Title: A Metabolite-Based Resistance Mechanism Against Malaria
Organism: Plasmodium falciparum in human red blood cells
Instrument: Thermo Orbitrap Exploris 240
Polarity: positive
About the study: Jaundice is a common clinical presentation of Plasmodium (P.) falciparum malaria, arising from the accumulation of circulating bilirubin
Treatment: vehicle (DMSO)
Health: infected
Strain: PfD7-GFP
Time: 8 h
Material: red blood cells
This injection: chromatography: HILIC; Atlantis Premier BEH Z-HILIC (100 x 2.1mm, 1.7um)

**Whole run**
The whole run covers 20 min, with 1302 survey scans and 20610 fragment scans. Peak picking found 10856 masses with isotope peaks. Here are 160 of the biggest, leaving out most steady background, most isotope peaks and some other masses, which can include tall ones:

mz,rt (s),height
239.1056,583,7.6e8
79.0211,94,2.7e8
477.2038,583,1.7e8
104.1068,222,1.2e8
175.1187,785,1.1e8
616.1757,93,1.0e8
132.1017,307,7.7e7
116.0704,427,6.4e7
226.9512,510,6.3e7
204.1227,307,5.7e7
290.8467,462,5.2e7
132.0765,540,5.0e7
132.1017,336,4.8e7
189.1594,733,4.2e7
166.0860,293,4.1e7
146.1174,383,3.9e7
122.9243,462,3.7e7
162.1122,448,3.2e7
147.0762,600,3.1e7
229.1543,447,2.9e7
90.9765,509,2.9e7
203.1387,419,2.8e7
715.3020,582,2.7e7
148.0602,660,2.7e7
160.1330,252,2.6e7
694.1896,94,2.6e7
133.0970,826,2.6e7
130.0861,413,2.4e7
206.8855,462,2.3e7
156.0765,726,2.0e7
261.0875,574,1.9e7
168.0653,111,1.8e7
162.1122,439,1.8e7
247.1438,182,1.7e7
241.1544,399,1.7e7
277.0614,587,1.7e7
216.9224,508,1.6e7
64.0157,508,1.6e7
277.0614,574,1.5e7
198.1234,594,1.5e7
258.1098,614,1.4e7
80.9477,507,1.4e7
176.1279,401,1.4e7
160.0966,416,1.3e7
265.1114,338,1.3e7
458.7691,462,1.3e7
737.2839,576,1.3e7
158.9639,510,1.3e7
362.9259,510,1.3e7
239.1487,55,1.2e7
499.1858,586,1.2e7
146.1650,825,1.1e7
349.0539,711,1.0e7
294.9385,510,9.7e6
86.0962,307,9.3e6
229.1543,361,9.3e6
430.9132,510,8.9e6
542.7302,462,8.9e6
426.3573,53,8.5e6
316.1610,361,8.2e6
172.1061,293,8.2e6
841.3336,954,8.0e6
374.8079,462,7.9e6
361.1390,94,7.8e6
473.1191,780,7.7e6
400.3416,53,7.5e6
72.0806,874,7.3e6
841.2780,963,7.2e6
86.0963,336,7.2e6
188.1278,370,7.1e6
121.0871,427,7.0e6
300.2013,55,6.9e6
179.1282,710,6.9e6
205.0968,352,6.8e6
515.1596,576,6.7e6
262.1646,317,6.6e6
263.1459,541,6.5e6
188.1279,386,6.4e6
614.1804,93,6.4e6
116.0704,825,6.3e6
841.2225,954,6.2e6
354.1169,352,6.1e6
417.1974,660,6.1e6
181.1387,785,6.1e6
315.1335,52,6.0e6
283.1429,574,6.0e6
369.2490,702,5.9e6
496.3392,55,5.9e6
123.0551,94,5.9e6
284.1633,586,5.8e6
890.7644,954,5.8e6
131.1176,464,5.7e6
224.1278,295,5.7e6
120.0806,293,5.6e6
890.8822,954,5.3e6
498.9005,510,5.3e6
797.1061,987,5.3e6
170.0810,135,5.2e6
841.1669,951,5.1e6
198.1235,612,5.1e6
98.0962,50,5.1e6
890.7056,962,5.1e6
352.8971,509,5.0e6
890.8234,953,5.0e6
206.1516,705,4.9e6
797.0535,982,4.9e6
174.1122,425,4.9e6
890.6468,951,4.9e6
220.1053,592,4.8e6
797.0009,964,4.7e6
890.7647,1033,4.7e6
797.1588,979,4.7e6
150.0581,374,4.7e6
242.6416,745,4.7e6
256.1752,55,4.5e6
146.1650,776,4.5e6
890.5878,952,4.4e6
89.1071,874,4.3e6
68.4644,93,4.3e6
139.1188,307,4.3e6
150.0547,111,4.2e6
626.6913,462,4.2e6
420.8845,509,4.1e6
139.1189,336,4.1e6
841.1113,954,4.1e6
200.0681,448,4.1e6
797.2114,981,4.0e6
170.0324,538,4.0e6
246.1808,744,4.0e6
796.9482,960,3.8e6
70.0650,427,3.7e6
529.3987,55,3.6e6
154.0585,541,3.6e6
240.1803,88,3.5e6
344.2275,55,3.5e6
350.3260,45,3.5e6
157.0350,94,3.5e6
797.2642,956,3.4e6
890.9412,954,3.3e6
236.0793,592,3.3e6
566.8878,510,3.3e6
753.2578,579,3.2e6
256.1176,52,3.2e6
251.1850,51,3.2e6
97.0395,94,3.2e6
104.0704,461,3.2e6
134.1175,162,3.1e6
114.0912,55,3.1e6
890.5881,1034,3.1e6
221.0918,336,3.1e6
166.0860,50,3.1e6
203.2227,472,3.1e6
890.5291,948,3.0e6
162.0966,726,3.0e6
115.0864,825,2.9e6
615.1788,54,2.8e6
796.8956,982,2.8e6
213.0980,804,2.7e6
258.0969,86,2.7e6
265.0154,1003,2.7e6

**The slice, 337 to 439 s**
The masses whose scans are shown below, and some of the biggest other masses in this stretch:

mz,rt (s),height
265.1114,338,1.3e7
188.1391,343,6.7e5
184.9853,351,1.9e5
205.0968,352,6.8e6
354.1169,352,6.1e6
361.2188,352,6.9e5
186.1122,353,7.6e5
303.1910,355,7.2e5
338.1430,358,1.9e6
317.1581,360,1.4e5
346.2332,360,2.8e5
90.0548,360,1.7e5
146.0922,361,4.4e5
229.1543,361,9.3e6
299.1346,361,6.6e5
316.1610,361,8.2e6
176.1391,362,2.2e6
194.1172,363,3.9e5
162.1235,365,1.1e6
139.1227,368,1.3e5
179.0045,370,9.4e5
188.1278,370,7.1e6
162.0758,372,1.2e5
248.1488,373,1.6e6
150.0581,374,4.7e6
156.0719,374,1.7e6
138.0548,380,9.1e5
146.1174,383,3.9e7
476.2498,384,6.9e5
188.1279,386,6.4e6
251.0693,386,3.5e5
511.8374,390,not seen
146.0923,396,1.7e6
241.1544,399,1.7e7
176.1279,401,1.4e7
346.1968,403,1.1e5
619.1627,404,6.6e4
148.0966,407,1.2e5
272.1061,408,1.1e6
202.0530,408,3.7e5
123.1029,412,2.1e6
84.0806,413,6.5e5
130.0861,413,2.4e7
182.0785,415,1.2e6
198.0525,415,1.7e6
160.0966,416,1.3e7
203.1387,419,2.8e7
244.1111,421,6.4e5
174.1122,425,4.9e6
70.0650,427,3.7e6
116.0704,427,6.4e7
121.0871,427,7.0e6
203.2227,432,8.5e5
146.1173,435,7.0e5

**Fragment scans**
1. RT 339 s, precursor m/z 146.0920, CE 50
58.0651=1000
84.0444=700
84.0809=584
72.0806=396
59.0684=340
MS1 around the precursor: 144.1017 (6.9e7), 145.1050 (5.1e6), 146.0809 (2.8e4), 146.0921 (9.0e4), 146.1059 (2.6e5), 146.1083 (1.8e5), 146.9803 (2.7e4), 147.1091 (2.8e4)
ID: Ion C5H12N3O2+, likely [M+H]+ of C5H11N3O2; structure open. Confidence 0.77. The spectrum may be mixed.
Fragment ions: 58.0651 C3H8N+ (C2H4N2O2 lost); 72.0806 C4H10N+ (CH2N2O2 lost); 84.0444 C4H6NO+ (CH6N2O lost)

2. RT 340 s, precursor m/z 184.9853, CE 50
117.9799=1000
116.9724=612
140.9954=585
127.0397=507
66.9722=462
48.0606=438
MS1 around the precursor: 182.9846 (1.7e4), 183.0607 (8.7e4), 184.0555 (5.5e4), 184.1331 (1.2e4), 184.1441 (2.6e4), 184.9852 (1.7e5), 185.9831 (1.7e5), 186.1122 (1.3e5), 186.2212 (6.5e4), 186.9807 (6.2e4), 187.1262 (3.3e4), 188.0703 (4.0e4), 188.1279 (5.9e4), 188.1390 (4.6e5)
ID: Reads as inorganic or metal-containing ion. A better scan would help confirm this. Confidence 0.78.

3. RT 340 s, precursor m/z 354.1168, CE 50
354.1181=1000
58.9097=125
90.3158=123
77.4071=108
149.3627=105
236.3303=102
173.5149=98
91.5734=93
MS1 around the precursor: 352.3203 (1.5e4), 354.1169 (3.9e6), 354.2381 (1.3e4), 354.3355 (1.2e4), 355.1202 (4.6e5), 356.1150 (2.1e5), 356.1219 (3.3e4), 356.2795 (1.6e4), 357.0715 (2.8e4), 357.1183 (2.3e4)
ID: Composition C12H21KN5O5+; not identified further. Another ion of the same compound would help confirm this.

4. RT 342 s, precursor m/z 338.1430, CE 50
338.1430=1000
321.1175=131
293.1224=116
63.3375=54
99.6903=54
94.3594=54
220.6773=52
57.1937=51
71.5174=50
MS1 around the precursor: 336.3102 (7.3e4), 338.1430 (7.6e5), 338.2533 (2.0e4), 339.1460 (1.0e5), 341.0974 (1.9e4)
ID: Tentative composition C12H21N5NaO5+.

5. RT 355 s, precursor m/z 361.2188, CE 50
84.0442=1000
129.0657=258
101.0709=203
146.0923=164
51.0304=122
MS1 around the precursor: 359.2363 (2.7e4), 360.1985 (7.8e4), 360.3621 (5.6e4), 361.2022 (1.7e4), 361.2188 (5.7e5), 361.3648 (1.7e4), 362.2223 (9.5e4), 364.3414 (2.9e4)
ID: C14H29N6O5+ fits the precursor's mass; [M+H]+ of C14H28N6O5. Structure not assigned.
Fragment ions: 84.0442 C4H6NO+; 101.0709 C4H9N2O+; 129.0657 C5H9N2O2+; 146.0923 C5H12N3O2+

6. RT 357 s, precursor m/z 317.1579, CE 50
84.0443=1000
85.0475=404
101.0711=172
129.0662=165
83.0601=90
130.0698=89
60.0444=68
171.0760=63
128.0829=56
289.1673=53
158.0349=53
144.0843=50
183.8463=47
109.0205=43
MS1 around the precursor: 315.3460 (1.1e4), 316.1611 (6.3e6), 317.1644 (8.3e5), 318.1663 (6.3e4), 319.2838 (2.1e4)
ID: Small ions: 171.0760 C7H11N2O3+, 129.0662 C5H9N2O2+, 101.0711 C4H9N2O+, 84.0443 C4H6NO+, 83.0601 C4H7N2+, 60.0444 C2H6NO+. Often a marker: 84.0443 (glutamate or glutamine fragment); isomers are possible. The spectrum may be mixed.

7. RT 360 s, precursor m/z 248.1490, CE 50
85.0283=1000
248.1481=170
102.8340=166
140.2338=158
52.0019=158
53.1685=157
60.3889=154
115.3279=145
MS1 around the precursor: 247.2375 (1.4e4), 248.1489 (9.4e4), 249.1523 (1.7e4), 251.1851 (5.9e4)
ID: Composition C11H22NO5+; not identified further. A better scan would help confirm this. Confidence 0.97.
Fragment ions: 85.0283 C4H5O2+ (C7H17NO3 lost); 248.1481 C11H22NO5+ precursor

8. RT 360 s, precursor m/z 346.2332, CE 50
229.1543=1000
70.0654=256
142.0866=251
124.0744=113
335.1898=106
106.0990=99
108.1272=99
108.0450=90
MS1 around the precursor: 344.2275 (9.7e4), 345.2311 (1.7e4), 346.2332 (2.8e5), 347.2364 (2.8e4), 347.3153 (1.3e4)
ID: Composition C16H32N3O5+; not identified further. Confidence 0.99.
Fragment ions: 70.0654 C4H8N+; 108.0450 C6H6NO+; 142.0866 C7H12NO2+; 229.1543 C11H21N2O3+ (C5H11NO2 lost)

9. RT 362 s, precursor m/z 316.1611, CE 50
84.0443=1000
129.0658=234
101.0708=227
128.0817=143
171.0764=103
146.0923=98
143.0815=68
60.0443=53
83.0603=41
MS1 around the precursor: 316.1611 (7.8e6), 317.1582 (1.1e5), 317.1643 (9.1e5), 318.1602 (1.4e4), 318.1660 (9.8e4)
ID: This mass peaks at the same time as that of scan 4, and together they fit one molecule, C12H21N5O5, as [M+Na]+ there and [M+H]+ here. [M+H]+ of C12H21N5O5; probably N2-Acetyl-glutaminyl-glutamamide, CC(=O)NC(CCC(N)=O)C(=O)NC(CCC(N)=O)C(N)=O or a near isomer. Confidence 0.78.
Fragment ions: 60.0443 C2H6NO+; 83.0603 C4H7N2+; 84.0443 C4H6NO+; 101.0708 C4H9N2O+; 128.0817 C5H10N3O+ (C7H12N2O4 lost); 129.0658 C5H9N2O2+ (C7H13N3O3 lost); 143.0815 C6H11N2O2+ (C6H11N3O3 lost); 146.0923 C5H12N3O2+ (C7H10N2O3 lost); 171.0764 C7H11N2O3+ (C5H11N3O2 lost)

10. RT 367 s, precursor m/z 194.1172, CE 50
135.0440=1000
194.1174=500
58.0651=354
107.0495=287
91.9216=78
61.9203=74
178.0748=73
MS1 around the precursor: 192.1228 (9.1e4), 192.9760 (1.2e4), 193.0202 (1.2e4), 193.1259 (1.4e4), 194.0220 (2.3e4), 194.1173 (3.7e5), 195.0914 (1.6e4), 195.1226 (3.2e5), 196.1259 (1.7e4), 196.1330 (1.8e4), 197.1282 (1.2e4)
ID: Losses from the precursor: C3H9N to 135.0440. Small ions: 107.0495 C7H7O+, 58.0651 C3H8N+.

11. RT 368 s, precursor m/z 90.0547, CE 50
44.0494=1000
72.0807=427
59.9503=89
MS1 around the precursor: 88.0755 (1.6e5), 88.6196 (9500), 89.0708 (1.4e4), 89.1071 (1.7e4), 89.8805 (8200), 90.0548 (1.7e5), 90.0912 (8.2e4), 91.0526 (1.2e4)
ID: Ion C3H8NO2+, likely [M+H]+ of C3H7NO2; structure open. Confidence 0.78.
Fragment ions: 44.0494 C2H6N+ (CH2O2 lost)
Ranked candidates for C3H7NO2 [M+H]+: beta-Alanine, NCCC(=O)O, p=11%; Alanine, CC(N)C(=O)O, p=4%; Sarcosine, CNCC(=O)O, p=4%; other, p=81%

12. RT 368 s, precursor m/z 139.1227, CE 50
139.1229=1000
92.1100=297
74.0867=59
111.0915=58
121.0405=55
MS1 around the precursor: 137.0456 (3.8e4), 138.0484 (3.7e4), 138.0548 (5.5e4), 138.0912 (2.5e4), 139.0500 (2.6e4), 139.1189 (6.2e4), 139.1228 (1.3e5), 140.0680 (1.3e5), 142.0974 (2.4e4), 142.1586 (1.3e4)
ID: Composition C8H15N2+; not identified further. A better scan would help confirm this.

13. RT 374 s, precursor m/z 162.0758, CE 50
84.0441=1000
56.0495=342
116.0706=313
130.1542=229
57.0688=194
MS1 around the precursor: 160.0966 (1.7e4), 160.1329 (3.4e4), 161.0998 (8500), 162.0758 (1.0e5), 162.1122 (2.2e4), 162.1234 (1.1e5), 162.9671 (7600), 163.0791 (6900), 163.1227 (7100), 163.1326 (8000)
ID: Ion C6H12NO4+, likely [M+H]+ of C6H11NO4; structure open. Confidence 0.94.
Fragment ions: 56.0495 C3H6N+ (C3H6O4 lost); 84.0441 C4H6NO+ (C2H6O3 lost); 116.0706 C5H10NO2+ (CH2O2 lost)
Ranked candidates for C6H11NO4 [M+H]+: Glutamic acid gamma methyl ester, COC(=O)CCC(N)C(=O)O, p=48%; methyl glutamate, COC(=O)C(N)CCC(=O)O, p=5%; 3-aminoadipic acid, NC(CCC(=O)O)CC(=O)O, p=4%; other, p=43%

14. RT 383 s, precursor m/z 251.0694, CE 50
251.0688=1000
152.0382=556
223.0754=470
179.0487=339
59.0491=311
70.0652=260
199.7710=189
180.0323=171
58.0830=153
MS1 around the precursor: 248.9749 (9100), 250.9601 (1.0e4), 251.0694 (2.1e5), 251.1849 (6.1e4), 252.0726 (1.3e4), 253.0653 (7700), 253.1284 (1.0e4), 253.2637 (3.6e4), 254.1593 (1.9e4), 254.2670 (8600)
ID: Composition C8H15N2O5S+; not identified further. Confidence 0.99.
Fragment ions: 59.0491 C3H7O+ (C5H8N2O4S lost); 70.0652 C4H8N+ (C4H7NO5S lost); 152.0382 C4H10NO3S+ (C4H5NO2 lost); 179.0487 C5H11N2O3S+ (C3H4O2 lost); 180.0323 C5H10NO4S+ (C3H5NO lost); 223.0754 C7H15N2O4S+ (CO lost); 251.0688 C8H15N2O5S+ precursor

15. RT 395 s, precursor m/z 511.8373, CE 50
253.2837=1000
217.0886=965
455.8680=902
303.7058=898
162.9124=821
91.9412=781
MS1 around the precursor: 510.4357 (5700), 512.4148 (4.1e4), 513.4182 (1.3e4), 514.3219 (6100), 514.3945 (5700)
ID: Reads as inorganic or metal-containing ion. Confidence 0.65.

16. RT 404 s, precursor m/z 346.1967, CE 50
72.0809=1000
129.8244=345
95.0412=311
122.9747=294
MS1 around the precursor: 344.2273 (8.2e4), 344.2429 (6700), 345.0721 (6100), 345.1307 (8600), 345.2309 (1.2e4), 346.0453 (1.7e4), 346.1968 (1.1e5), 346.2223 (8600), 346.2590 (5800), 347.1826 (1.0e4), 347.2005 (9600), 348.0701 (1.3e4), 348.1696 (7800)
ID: Tentative composition C15H28N3O6+. A better scan would help confirm this. Confidence 0.70.
Fragment ions: 72.0809 C4H10N+

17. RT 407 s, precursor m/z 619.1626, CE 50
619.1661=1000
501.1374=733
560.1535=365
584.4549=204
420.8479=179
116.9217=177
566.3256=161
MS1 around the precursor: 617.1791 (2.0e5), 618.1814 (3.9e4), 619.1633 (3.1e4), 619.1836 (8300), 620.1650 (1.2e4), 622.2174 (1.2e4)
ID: Tentative composition C27H32NaO15+. Confidence 0.88.
Fragment ions: 560.1535 C27H28O13+•; 619.1661 C27H32NaO15+ precursor

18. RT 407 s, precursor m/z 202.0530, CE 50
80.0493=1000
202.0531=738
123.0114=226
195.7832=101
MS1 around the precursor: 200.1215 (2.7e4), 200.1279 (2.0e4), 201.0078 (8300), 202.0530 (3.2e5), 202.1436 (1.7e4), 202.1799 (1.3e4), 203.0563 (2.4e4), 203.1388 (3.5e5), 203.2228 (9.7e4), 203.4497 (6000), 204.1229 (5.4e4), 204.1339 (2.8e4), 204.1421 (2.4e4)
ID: Composition C8H12NO3S+; not identified further. Confidence 1.00. Likely class: Pyridines and derivatives.
Fragment ions: 80.0493 C5H6N+ (C3H6O3S lost); 123.0114 C3H7O3S+ (C5H5N lost); 202.0531 C8H12NO3S+ precursor
Ranked candidates for C8H11NO3S [M+H]+: 3-pyridin-1-ium-1-ylpropane-1-sulfonic acid, O=S(=O)([O-])CCC[n+]1ccccc1, p=15%; other, p=85%

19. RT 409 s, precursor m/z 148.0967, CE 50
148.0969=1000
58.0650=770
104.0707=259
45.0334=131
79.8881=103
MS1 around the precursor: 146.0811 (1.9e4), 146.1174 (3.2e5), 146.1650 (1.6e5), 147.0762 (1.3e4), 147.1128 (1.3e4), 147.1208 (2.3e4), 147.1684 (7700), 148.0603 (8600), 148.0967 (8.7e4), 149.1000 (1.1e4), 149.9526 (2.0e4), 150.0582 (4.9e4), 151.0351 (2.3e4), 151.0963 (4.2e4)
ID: Composition C6H14NO3+; not identified further. Confidence 1.00.
Fragment ions: 45.0334 C2H5O+ (C4H9NO2 lost); 58.0650 C3H8N+ (C3H6O3 lost); 104.0707 C4H10NO2+ (C2H4O lost); 148.0969 C6H14NO3+ precursor

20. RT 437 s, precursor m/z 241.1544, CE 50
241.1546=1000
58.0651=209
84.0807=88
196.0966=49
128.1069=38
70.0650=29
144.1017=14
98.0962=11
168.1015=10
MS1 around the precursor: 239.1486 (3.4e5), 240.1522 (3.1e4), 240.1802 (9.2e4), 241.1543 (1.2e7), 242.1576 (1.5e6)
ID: Composition C12H21N2O3+; not identified further. Confidence 1.00. Likely class: Carboxylic acids and derivatives.
Fragment ions: 58.0651 C3H8N+ (C9H13NO3 lost); 70.0650 C4H8N+ (C8H13NO3 lost); 84.0807 C5H10N+ (C7H11NO3 lost); 98.0962 C6H12N+ (C6H9NO3 lost); 128.1069 C7H14NO+ (C5H7NO2 lost); 144.1017 C7H14NO2+ (C5H7NO lost); 168.1015 C9H14NO2+ (C3H7NO lost); 196.0966 C10H14NO3+ (C2H7N lost); 241.1546 C12H21N2O3+ precursor

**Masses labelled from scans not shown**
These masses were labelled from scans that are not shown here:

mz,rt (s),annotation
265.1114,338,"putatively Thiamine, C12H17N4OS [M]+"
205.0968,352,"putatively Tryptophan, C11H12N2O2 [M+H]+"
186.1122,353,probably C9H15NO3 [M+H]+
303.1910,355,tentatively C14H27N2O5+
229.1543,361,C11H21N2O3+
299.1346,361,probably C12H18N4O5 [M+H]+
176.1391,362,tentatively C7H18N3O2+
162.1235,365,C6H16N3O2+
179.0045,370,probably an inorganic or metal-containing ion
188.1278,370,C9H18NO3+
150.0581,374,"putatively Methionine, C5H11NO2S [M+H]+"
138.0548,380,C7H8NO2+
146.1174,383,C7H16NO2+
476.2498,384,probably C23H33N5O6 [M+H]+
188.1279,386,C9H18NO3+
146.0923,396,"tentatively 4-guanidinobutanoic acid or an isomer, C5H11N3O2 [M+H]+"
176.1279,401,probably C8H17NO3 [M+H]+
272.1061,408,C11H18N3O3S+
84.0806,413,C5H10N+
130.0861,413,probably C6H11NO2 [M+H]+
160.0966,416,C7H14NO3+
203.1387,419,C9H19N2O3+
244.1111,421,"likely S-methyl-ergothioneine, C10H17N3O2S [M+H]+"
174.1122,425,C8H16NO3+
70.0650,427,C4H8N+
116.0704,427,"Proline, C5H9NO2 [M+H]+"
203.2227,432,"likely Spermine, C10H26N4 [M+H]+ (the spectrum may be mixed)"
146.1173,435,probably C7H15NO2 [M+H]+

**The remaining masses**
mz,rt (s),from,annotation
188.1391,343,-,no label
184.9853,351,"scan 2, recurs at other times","probably an inorganic or metal-containing ion (perhaps background, or a peak's tail)"
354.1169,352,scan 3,probably C12H21KN5O5+
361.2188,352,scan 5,probably C14H28N6O5 [M+H]+
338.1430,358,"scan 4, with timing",probably [M+Na]+ of the molecule that gives 316.1610 (likely N2-Acetyl-glutaminyl-glutamamide or an isomer)
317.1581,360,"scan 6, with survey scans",probably an isotope peak of 316.1610
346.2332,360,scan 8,C16H32N3O5+
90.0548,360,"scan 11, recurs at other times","probably C3H7NO2 [M+H]+ (perhaps background, or a peak's tail)"
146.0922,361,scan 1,probably C5H11N3O2 [M+H]+ (the spectrum may be mixed)
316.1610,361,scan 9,"likely N2-Acetyl-glutaminyl-glutamamide or an isomer, C12H21N5O5 [M+H]+"
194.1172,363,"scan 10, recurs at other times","no label (perhaps background, or a peak's tail)"
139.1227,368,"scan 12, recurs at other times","probably C8H15N2+ (perhaps background, or a peak's tail)"
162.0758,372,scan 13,probably C6H11NO4 [M+H]+
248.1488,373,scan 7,probably C11H22NO5+
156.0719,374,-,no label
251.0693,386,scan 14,C8H15N2O5S+
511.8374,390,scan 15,"probably an inorganic or metal-containing ion (not in the survey scan, so doubtful)"
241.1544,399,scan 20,C12H21N2O3+
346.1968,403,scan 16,tentatively C15H28N3O6+
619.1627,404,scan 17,tentatively C27H32NaO15+
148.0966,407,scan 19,C6H14NO3+
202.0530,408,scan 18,C8H12NO3S+
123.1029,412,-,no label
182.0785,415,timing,probably [M+Na]+ of the molecule that gives 160.0966 (C7H13NO3)
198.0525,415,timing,probably [M+K]+ of the molecule that gives 160.0966 (C7H13NO3)
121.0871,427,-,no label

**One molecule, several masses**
- At 361 s, 2 masses probably come from one molecule, likely N2-Acetyl-glutaminyl-glutamamide or an isomer (C12H21N5O5): 316.1610 [M+H]+ and 338.1430 [M+Na]+.
- At 416 s, 3 masses probably come from one molecule, C7H13NO3: 160.0966 [M+H]+, 182.0785 [M+Na]+ and 198.0525 [M+K]+.